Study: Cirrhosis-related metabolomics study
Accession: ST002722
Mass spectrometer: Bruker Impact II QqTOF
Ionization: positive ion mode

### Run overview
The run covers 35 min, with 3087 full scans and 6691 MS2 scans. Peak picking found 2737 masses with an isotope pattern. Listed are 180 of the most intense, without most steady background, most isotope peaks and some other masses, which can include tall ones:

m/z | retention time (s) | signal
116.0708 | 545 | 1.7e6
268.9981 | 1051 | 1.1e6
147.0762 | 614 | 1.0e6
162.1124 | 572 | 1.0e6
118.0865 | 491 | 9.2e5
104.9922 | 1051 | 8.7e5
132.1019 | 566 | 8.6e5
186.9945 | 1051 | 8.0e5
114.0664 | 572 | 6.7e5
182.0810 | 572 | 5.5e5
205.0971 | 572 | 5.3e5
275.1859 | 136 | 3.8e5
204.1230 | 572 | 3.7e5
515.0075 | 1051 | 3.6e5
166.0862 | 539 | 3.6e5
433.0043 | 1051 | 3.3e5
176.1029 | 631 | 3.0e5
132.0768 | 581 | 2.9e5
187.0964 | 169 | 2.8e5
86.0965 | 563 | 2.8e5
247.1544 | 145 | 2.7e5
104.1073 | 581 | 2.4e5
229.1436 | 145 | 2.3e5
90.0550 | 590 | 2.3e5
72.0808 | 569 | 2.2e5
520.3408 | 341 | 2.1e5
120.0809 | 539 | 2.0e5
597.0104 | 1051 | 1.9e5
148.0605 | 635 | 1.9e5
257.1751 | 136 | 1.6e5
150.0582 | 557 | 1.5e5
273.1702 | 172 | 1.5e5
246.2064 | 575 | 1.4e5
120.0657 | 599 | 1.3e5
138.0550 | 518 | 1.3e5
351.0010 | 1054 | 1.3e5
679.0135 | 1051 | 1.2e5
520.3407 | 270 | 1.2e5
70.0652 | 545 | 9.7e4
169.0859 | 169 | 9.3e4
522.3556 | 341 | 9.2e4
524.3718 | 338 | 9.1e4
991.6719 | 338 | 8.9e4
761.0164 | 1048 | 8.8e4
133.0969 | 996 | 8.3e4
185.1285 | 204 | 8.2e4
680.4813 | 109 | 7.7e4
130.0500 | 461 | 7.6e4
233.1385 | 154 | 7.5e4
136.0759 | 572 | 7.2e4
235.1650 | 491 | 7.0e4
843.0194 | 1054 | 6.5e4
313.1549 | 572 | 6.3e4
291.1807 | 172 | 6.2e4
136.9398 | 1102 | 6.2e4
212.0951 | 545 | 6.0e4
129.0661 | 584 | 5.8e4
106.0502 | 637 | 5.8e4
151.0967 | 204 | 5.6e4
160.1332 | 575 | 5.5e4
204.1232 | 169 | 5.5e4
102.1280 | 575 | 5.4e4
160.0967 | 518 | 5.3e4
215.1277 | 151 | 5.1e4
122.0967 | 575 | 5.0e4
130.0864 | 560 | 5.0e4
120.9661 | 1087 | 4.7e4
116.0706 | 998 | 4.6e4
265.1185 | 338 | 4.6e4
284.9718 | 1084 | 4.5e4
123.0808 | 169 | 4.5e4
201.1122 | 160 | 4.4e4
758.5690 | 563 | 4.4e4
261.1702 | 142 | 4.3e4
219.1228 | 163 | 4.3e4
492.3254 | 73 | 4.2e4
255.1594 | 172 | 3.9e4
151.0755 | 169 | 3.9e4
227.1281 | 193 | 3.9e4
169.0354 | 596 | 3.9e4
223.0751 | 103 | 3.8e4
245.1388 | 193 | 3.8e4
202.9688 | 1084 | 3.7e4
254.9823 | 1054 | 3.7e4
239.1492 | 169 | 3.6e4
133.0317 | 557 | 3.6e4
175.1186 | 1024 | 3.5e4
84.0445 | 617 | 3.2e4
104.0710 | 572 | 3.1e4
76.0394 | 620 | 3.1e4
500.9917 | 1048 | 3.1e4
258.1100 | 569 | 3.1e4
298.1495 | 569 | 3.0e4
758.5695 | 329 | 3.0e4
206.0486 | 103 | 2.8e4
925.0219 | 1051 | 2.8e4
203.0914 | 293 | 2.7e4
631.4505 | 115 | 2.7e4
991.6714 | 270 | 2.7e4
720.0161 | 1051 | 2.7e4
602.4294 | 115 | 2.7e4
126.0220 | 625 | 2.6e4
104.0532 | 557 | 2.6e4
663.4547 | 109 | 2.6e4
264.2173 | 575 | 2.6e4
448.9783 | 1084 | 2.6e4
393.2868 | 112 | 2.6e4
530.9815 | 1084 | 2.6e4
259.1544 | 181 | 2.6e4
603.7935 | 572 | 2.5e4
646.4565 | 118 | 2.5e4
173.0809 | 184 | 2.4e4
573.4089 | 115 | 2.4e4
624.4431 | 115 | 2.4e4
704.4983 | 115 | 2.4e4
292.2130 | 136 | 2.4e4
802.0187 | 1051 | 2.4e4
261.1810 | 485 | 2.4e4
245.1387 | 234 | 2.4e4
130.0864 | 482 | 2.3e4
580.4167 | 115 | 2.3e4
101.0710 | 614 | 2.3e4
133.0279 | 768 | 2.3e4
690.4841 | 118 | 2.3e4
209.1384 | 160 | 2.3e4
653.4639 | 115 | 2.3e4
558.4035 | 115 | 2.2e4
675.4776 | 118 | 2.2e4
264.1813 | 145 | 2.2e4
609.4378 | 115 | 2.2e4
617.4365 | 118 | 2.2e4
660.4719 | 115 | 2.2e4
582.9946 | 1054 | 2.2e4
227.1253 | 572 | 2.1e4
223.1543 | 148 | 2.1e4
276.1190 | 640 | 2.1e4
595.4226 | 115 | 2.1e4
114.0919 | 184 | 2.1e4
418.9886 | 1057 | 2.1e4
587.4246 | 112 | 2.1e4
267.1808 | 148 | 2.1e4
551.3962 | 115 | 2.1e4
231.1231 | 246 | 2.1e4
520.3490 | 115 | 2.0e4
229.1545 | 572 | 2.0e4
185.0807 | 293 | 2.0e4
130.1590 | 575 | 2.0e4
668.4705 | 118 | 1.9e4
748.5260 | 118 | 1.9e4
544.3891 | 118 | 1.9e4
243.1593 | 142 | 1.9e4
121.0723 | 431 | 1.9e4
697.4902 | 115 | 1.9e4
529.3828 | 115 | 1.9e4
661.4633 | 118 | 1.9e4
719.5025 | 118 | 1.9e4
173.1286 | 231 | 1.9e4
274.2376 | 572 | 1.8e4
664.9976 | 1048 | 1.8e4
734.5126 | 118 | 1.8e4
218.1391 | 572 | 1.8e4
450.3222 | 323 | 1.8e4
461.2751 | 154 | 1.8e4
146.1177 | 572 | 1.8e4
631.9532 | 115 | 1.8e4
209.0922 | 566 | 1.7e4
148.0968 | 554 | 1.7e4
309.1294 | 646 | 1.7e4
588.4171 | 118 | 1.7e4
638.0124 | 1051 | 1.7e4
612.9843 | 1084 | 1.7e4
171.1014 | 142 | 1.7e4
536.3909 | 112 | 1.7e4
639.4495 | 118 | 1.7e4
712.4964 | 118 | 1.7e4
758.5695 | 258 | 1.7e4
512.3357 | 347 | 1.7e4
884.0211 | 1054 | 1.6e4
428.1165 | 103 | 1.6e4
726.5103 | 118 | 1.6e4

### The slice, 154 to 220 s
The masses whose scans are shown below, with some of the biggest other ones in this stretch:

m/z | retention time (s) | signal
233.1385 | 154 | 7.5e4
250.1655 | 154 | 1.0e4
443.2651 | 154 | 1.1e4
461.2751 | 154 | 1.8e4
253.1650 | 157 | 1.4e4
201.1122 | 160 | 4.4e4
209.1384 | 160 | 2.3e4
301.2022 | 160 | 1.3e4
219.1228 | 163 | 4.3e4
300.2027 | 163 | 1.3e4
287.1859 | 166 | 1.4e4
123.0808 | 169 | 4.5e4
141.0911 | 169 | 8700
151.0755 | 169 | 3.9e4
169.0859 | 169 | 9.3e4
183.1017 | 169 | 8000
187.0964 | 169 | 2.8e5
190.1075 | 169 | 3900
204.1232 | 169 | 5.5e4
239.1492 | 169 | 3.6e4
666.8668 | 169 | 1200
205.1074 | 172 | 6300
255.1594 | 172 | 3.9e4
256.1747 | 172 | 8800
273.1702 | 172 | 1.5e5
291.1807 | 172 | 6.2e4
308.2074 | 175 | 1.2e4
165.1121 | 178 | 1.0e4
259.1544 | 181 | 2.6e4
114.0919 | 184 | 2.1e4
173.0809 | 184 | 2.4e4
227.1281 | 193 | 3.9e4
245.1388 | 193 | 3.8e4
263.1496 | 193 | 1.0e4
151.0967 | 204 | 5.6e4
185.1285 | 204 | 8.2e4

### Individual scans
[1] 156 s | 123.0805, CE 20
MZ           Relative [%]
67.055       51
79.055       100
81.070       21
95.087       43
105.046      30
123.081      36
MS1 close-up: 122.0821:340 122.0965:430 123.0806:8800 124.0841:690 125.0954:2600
Ion C8H11O+, likely [M+H]+ of C8H10O; structure open.
Structure candidates for C8H10O [M+H]+, most likely first: 1-Phenylethanol, CC(O)c1ccccc1: 5%; 2-Phenylethanol, OCCc1ccccc1: 4%; 2-Ethylphenol, CCc1ccccc1O: 3%; none of these: 88%
Assigned peaks: 67.055 C5H7+ (C3H4O lost); 79.055 C6H7+ (C2H4O lost); 81.070 C6H9+ (C2H2O lost); 95.087 C7H11+ (CO lost); 123.081 C8H11O+ precursor

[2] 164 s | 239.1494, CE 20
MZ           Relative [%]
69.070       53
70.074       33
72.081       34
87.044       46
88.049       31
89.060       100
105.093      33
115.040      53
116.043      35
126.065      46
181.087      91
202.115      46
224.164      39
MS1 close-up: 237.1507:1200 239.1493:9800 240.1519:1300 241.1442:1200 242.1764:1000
Ion formula probably C10H23O6+. A better scan would help confirm this. Much of the strong signal is not assigned to this ion.

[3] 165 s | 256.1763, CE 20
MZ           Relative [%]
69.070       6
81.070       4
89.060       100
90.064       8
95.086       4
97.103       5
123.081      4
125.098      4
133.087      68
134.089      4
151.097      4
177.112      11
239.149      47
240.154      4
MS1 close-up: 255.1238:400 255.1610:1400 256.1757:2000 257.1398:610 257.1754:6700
Likely pentaethylene glycol, OCCOCCOCCOCCOCCO (C10H22O6, [M+NH4]+).
Structure candidates for C10H22O6 [M+NH4]+, most likely first: pentaethylene glycol, OCCOCCOCCOCCOCCO: 90%; none of these: 10%
Assigned peaks: 69.070 C5H9+; 81.070 C6H9+; 89.060 C4H9O2+ (piece *CCOCCO); 95.086 C7H11+; 97.103 C7H13+; 123.081 C8H11O+; 133.087 C6H13O3+ (piece *CCOCCOCCO); 151.097 C6H15O4+ (piece *OCCOCCOCCO); 177.112 C8H17O4+ (piece *CCOCCOCCOCCO); 239.149 C10H23O6+ (NH3 lost)

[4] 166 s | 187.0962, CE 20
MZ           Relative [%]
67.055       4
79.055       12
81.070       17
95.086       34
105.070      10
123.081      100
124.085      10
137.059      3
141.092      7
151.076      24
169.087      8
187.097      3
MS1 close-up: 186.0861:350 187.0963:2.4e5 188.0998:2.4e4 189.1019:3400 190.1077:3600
Composition C9H15O4+; not identified further.
Assigned peaks: 67.055 C5H7+ (C4H8O4 lost); 79.055 C6H7+ (C3H8O4 lost); 81.070 C6H9+ (C3H6O4 lost); 95.086 C7H11+ (C2H4O4 lost); 105.070 C8H9+; 123.081 C8H11O+ (CH2O2 + H2O lost); 141.092 C8H13O2+ (CH2O2 lost); 151.076 C9H11O2+ (2 H2O lost); 169.087 C9H13O3+ (H2O lost); 187.097 C9H15O4+ precursor

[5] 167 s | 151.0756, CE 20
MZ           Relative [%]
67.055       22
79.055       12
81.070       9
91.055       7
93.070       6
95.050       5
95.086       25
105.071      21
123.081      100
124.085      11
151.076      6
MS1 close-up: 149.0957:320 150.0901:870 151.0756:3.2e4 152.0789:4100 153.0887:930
Comes out with scan 4, which has this ion among its fragments, so it may be a piece broken off in the ion source. Without that clue: Composition C9H11O2+; not identified further.
Assigned peaks: 67.055 C5H7+ (C4H4O2 lost); 79.055 C6H7+ (C3H4O2 lost); 81.070 C6H9+ (C3H2O2 lost); 91.055 C7H7+ (C2H4O2 lost); 93.070 C7H9+ (C2H2O2 lost); 95.050 C6H7O+ (C3H4O lost); 95.086 C7H11+ (C2O2 lost); 105.071 C8H9+ (CH2O2 lost); 123.081 C8H11O+ (CO lost); 151.076 C9H11O2+ precursor

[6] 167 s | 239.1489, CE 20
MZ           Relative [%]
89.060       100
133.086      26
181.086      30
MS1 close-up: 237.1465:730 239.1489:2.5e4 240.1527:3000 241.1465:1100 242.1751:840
Likely pentaethylene glycol, OCCOCCOCCOCCOCCO (C10H22O6, [M+H]+). Class: Organooxygen compounds.
Structure candidates for C10H22O6 [M+H]+, most likely first: pentaethylene glycol, OCCOCCOCCOCCOCCO: 86%; none of these: 14%
Assigned peaks: 89.060 C4H9O2+ (piece *CCOCCO); 133.086 C6H13O3+ (piece *CCOCCOCCO)

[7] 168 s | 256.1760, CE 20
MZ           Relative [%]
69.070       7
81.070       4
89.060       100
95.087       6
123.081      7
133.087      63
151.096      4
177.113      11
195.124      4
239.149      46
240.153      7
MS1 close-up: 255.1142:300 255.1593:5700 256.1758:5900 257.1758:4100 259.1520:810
Comes out with scan 6, and together they fit one molecule, C10H22O6, as [M+H]+ there and [M+NH4]+ here. Likely pentaethylene glycol, OCCOCCOCCOCCOCCO (C10H22O6, [M+NH4]+). Class: Organooxygen compounds.
Structure candidates for C10H22O6 [M+NH4]+, most likely first: pentaethylene glycol, OCCOCCOCCOCCOCCO: 90%; none of these: 10%
Assigned peaks: 69.070 C5H9+; 89.060 C4H9O2+ (piece *CCOCCO); 95.087 C7H11+; 123.081 C8H11O+; 133.087 C6H13O3+ (piece *CCOCCOCCO); 151.096 C6H15O4+ (piece *OCCOCCOCCO); 177.113 C8H17O4+ (piece *CCOCCOCCOCCO); 239.149 C10H23O6+ (NH3 lost)

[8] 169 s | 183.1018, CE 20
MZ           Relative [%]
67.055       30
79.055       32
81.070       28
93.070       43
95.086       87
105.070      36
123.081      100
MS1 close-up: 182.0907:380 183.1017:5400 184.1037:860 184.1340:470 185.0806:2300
Composition C10H15O3+; not identified further.
Assigned peaks: 67.055 C5H7+ (C5H8O3 lost); 79.055 C6H7+ (C4H8O3 lost); 81.070 C6H9+ (C4H6O3 lost); 93.070 C7H9+ (C3H6O3 lost); 95.086 C7H11+ (C3H4O3 lost); 105.070 C8H9+ (C2H6O3 lost); 123.081 C8H11O+ (C2H4O2 lost)

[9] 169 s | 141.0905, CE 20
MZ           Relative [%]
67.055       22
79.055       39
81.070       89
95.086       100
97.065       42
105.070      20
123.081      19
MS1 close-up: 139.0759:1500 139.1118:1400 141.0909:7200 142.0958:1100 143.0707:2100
Composition C8H13O2+; not identified further.
Assigned peaks: 67.055 C5H7+ (C3H6O2 lost); 79.055 C6H7+ (C2H6O2 lost); 81.070 C6H9+ (C2H4O2 lost); 95.086 C7H11+ (CH2O2 lost); 97.065 C6H9O+ (C2H4O lost); 105.070 C8H9+ (2 H2O lost); 123.081 C8H11O+ (H2O lost)

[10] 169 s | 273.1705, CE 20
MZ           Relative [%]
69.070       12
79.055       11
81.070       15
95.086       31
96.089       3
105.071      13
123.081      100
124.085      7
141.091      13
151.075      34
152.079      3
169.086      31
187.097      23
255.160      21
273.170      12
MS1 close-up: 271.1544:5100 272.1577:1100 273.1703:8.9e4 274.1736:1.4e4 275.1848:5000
Composition C14H25O5+; not identified further.
Assigned peaks: 69.070 C5H9+; 79.055 C6H7+ (C8H18O5 lost); 81.070 C6H9+ (C8H16O5 lost); 95.086 C7H11+ (C7H14O5 lost); 105.071 C8H9+; 123.081 C8H11O+ (C6H14O4 lost); 141.091 C8H13O2+ (C6H12O3 lost); 169.086 C9H13O3+ (C5H12O2 lost); 187.097 C9H15O4+ (C5H10O lost); 255.160 C14H23O4+ (H2O lost); 273.170 C14H25O5+ precursor

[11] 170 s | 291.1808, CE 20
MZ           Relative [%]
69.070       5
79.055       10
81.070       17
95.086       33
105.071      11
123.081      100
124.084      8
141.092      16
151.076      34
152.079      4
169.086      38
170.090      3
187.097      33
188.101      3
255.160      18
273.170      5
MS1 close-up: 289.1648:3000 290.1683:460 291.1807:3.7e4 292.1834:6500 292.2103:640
Ion C14H27O6+, likely [M+H]+ of C14H26O6; structure open.
Assigned peaks: 69.070 C5H9+; 79.055 C6H7+; 81.070 C6H9+; 95.086 C7H11+ (C7H16O6 lost); 105.071 C8H9+; 123.081 C8H11O+; 141.092 C8H13O2+ (C6H14O4 lost); 151.076 C9H11O2+; 187.097 C9H15O4+ (C5H12O2 lost); 255.160 C14H23O4+ (2 H2O lost); 273.170 C14H25O5+ (H2O lost)

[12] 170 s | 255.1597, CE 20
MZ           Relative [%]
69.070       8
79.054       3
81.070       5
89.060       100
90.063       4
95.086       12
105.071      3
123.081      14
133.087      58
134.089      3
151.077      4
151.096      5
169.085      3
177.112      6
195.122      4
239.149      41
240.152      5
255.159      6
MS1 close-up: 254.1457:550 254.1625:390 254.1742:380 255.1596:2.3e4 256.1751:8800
Elutes with scan 11, whose fragments include this mass, so it may be a piece formed before the scan. Going by this scan only: Ion formula probably C14H23O4+. This ion alone may not settle the call.
Assigned peaks: 69.070 C5H9+ (C9H14O4 lost); 81.070 C6H9+ (C8H14O4 lost); 95.086 C7H11+ (C7H12O4 lost); 123.081 C8H11O+ (C6H12O3 lost); 151.077 C9H11O2+ (C5H12O2 lost); 151.096 C6H15O4+ (C8H8 lost); 255.159 C14H23O4+ precursor

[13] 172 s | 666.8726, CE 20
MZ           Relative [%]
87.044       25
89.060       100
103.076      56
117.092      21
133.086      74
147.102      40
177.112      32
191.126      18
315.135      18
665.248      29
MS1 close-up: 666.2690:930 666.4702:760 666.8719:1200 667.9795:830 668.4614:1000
By mass alone: 89.060 C4H9O2+, 87.044 C4H7O2+. No formula scored well. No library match. The spectrum may be mixed.

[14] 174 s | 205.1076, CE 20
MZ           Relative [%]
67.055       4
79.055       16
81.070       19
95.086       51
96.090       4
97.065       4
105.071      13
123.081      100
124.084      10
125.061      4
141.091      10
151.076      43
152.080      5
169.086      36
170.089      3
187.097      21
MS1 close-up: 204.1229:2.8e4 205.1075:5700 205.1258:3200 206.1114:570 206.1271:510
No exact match. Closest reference: Hydroxysebacic acid, O=C(O)CCCCCCC(O)CC(=O)O ([M+H]+ 219.1227), shifted by -14.0157 (-CH2). 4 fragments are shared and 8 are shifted. That gives C9H16O5 ([M+H]+). The formula is firmer than the structure.
Assigned peaks: 67.055 C5H7+ (C4H10O5 lost); 79.055 C6H7+; 81.070 C6H9+ (C3H8O5 lost); 95.086 C7H11+ (C2H6O5 lost); 105.071 C8H9+; 123.081 C8H11O+; 141.091 C8H13O2+ (CH2O2 + H2O lost); 151.076 C9H11O2+ (3 H2O lost); 169.086 C9H13O3+ (2 H2O lost); 187.097 C9H15O4+ (H2O lost)

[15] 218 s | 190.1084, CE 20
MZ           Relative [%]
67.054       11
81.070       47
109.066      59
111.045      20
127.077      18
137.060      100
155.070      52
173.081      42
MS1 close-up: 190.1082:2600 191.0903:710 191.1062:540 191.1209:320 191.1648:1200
Ion C8H16NO4+, likely [M+NH4]+ of C8H12O4; structure open.
Assigned peaks: 67.054 C5H7+ (C3H9NO4 lost); 81.070 C6H9+ (C2H7NO4 lost); 109.066 C7H9O+; 111.045 C6H7O2+; 137.060 C8H9O2+ (2 H2O + NH3 lost); 155.070 C8H11O3+ (H2O + NH3 lost); 173.081 C8H13O4+ (NH3 lost)

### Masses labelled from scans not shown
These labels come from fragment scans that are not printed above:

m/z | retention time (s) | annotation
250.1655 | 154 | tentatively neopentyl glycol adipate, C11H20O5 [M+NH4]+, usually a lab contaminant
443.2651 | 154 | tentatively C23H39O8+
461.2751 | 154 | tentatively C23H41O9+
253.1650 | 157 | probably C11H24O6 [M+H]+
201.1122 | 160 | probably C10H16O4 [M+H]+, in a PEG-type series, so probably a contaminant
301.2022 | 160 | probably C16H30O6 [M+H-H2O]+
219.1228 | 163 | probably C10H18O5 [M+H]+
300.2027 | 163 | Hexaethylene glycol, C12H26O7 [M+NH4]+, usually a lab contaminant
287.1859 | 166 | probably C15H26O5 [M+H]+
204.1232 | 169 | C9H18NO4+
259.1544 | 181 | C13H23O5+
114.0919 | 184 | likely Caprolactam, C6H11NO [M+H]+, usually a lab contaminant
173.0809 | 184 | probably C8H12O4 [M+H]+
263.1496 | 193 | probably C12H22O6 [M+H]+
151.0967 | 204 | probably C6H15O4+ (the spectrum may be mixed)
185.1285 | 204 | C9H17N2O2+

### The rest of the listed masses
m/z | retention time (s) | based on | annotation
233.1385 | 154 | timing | probably [M+H]+ of the molecule that gives 250.1655 (tentatively neopentyl glycol adipate), usually a lab contaminant
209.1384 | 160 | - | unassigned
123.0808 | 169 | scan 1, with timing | C8H11O+, probably an in-source fragment of the molecule that gives 291.1807 (C14H26O6)
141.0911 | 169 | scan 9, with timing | C8H13O2+, probably an in-source fragment of the molecule that gives 291.1807 (C14H26O6)
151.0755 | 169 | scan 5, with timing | C9H11O2+, probably an in-source fragment of the molecule that gives 291.1807 (C14H26O6)
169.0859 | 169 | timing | probably [M+H-2H2O]+ of the molecule that gives 205.1074 (C9H16O5)
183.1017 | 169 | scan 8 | C10H15O3+
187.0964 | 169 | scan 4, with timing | probably [M+H-H2O]+ of the molecule that gives 205.1074 (C9H16O5)
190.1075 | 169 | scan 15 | probably C8H12O4 [M+NH4]+
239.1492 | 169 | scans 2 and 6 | likely pentaethylene glycol, C10H22O6 [M+H]+, usually a lab contaminant
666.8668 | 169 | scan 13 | unassigned
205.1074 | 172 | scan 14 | probably C9H16O5 [M+H]+
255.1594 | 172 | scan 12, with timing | C14H23O4+, probably an in-source fragment of the molecule that gives 291.1807 (C14H26O6)
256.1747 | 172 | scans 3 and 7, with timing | probably [M+NH4]+ of the molecule that gives 239.1492 (likely pentaethylene glycol), usually a lab contaminant
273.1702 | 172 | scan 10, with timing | probably [M+H-H2O]+ of the molecule that gives 291.1807 (C14H26O6)
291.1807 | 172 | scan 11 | probably C14H26O6 [M+H]+
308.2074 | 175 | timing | probably [M+NH4]+ of the molecule that gives 291.1807 (C14H26O6)
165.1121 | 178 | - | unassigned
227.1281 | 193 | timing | probably [M+H-2H2O]+ of the molecule that gives 263.1496 (C12H22O6)
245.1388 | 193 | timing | probably [M+H-H2O]+ of the molecule that gives 263.1496 (C12H22O6)

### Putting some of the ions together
- At 154 s, 2 masses probably come from one molecule, tentatively neopentyl glycol adipate (C11H20O5), usually a lab contaminant: 250.1655 [M+NH4]+ and 233.1385 [M+H]+.
- At 169 s, 2 masses probably come from one molecule, likely pentaethylene glycol (C10H22O6), usually a lab contaminant: 239.1492 [M+H]+ and 256.1747 [M+NH4]+.
- At 172 s, 7 masses probably come from one molecule, C14H26O6: 291.1807 [M+H]+, 308.2074 [M+NH4]+, 273.1702 [M+H-H2O]+, 123.0808 fragment, 141.0911 fragment, 151.0755 fragment and 255.1594 fragment.
- At 172 s, 3 masses probably come from one molecule, C9H16O5: 205.1074 [M+H]+, 187.0964 [M+H-H2O]+ and 169.0859 [M+H-2H2O]+.
- At 193 s, 3 masses probably come from one molecule, C12H22O6: 263.1496 [M+H]+, 245.1388 [M+H-H2O]+ and 227.1281 [M+H-2H2O]+.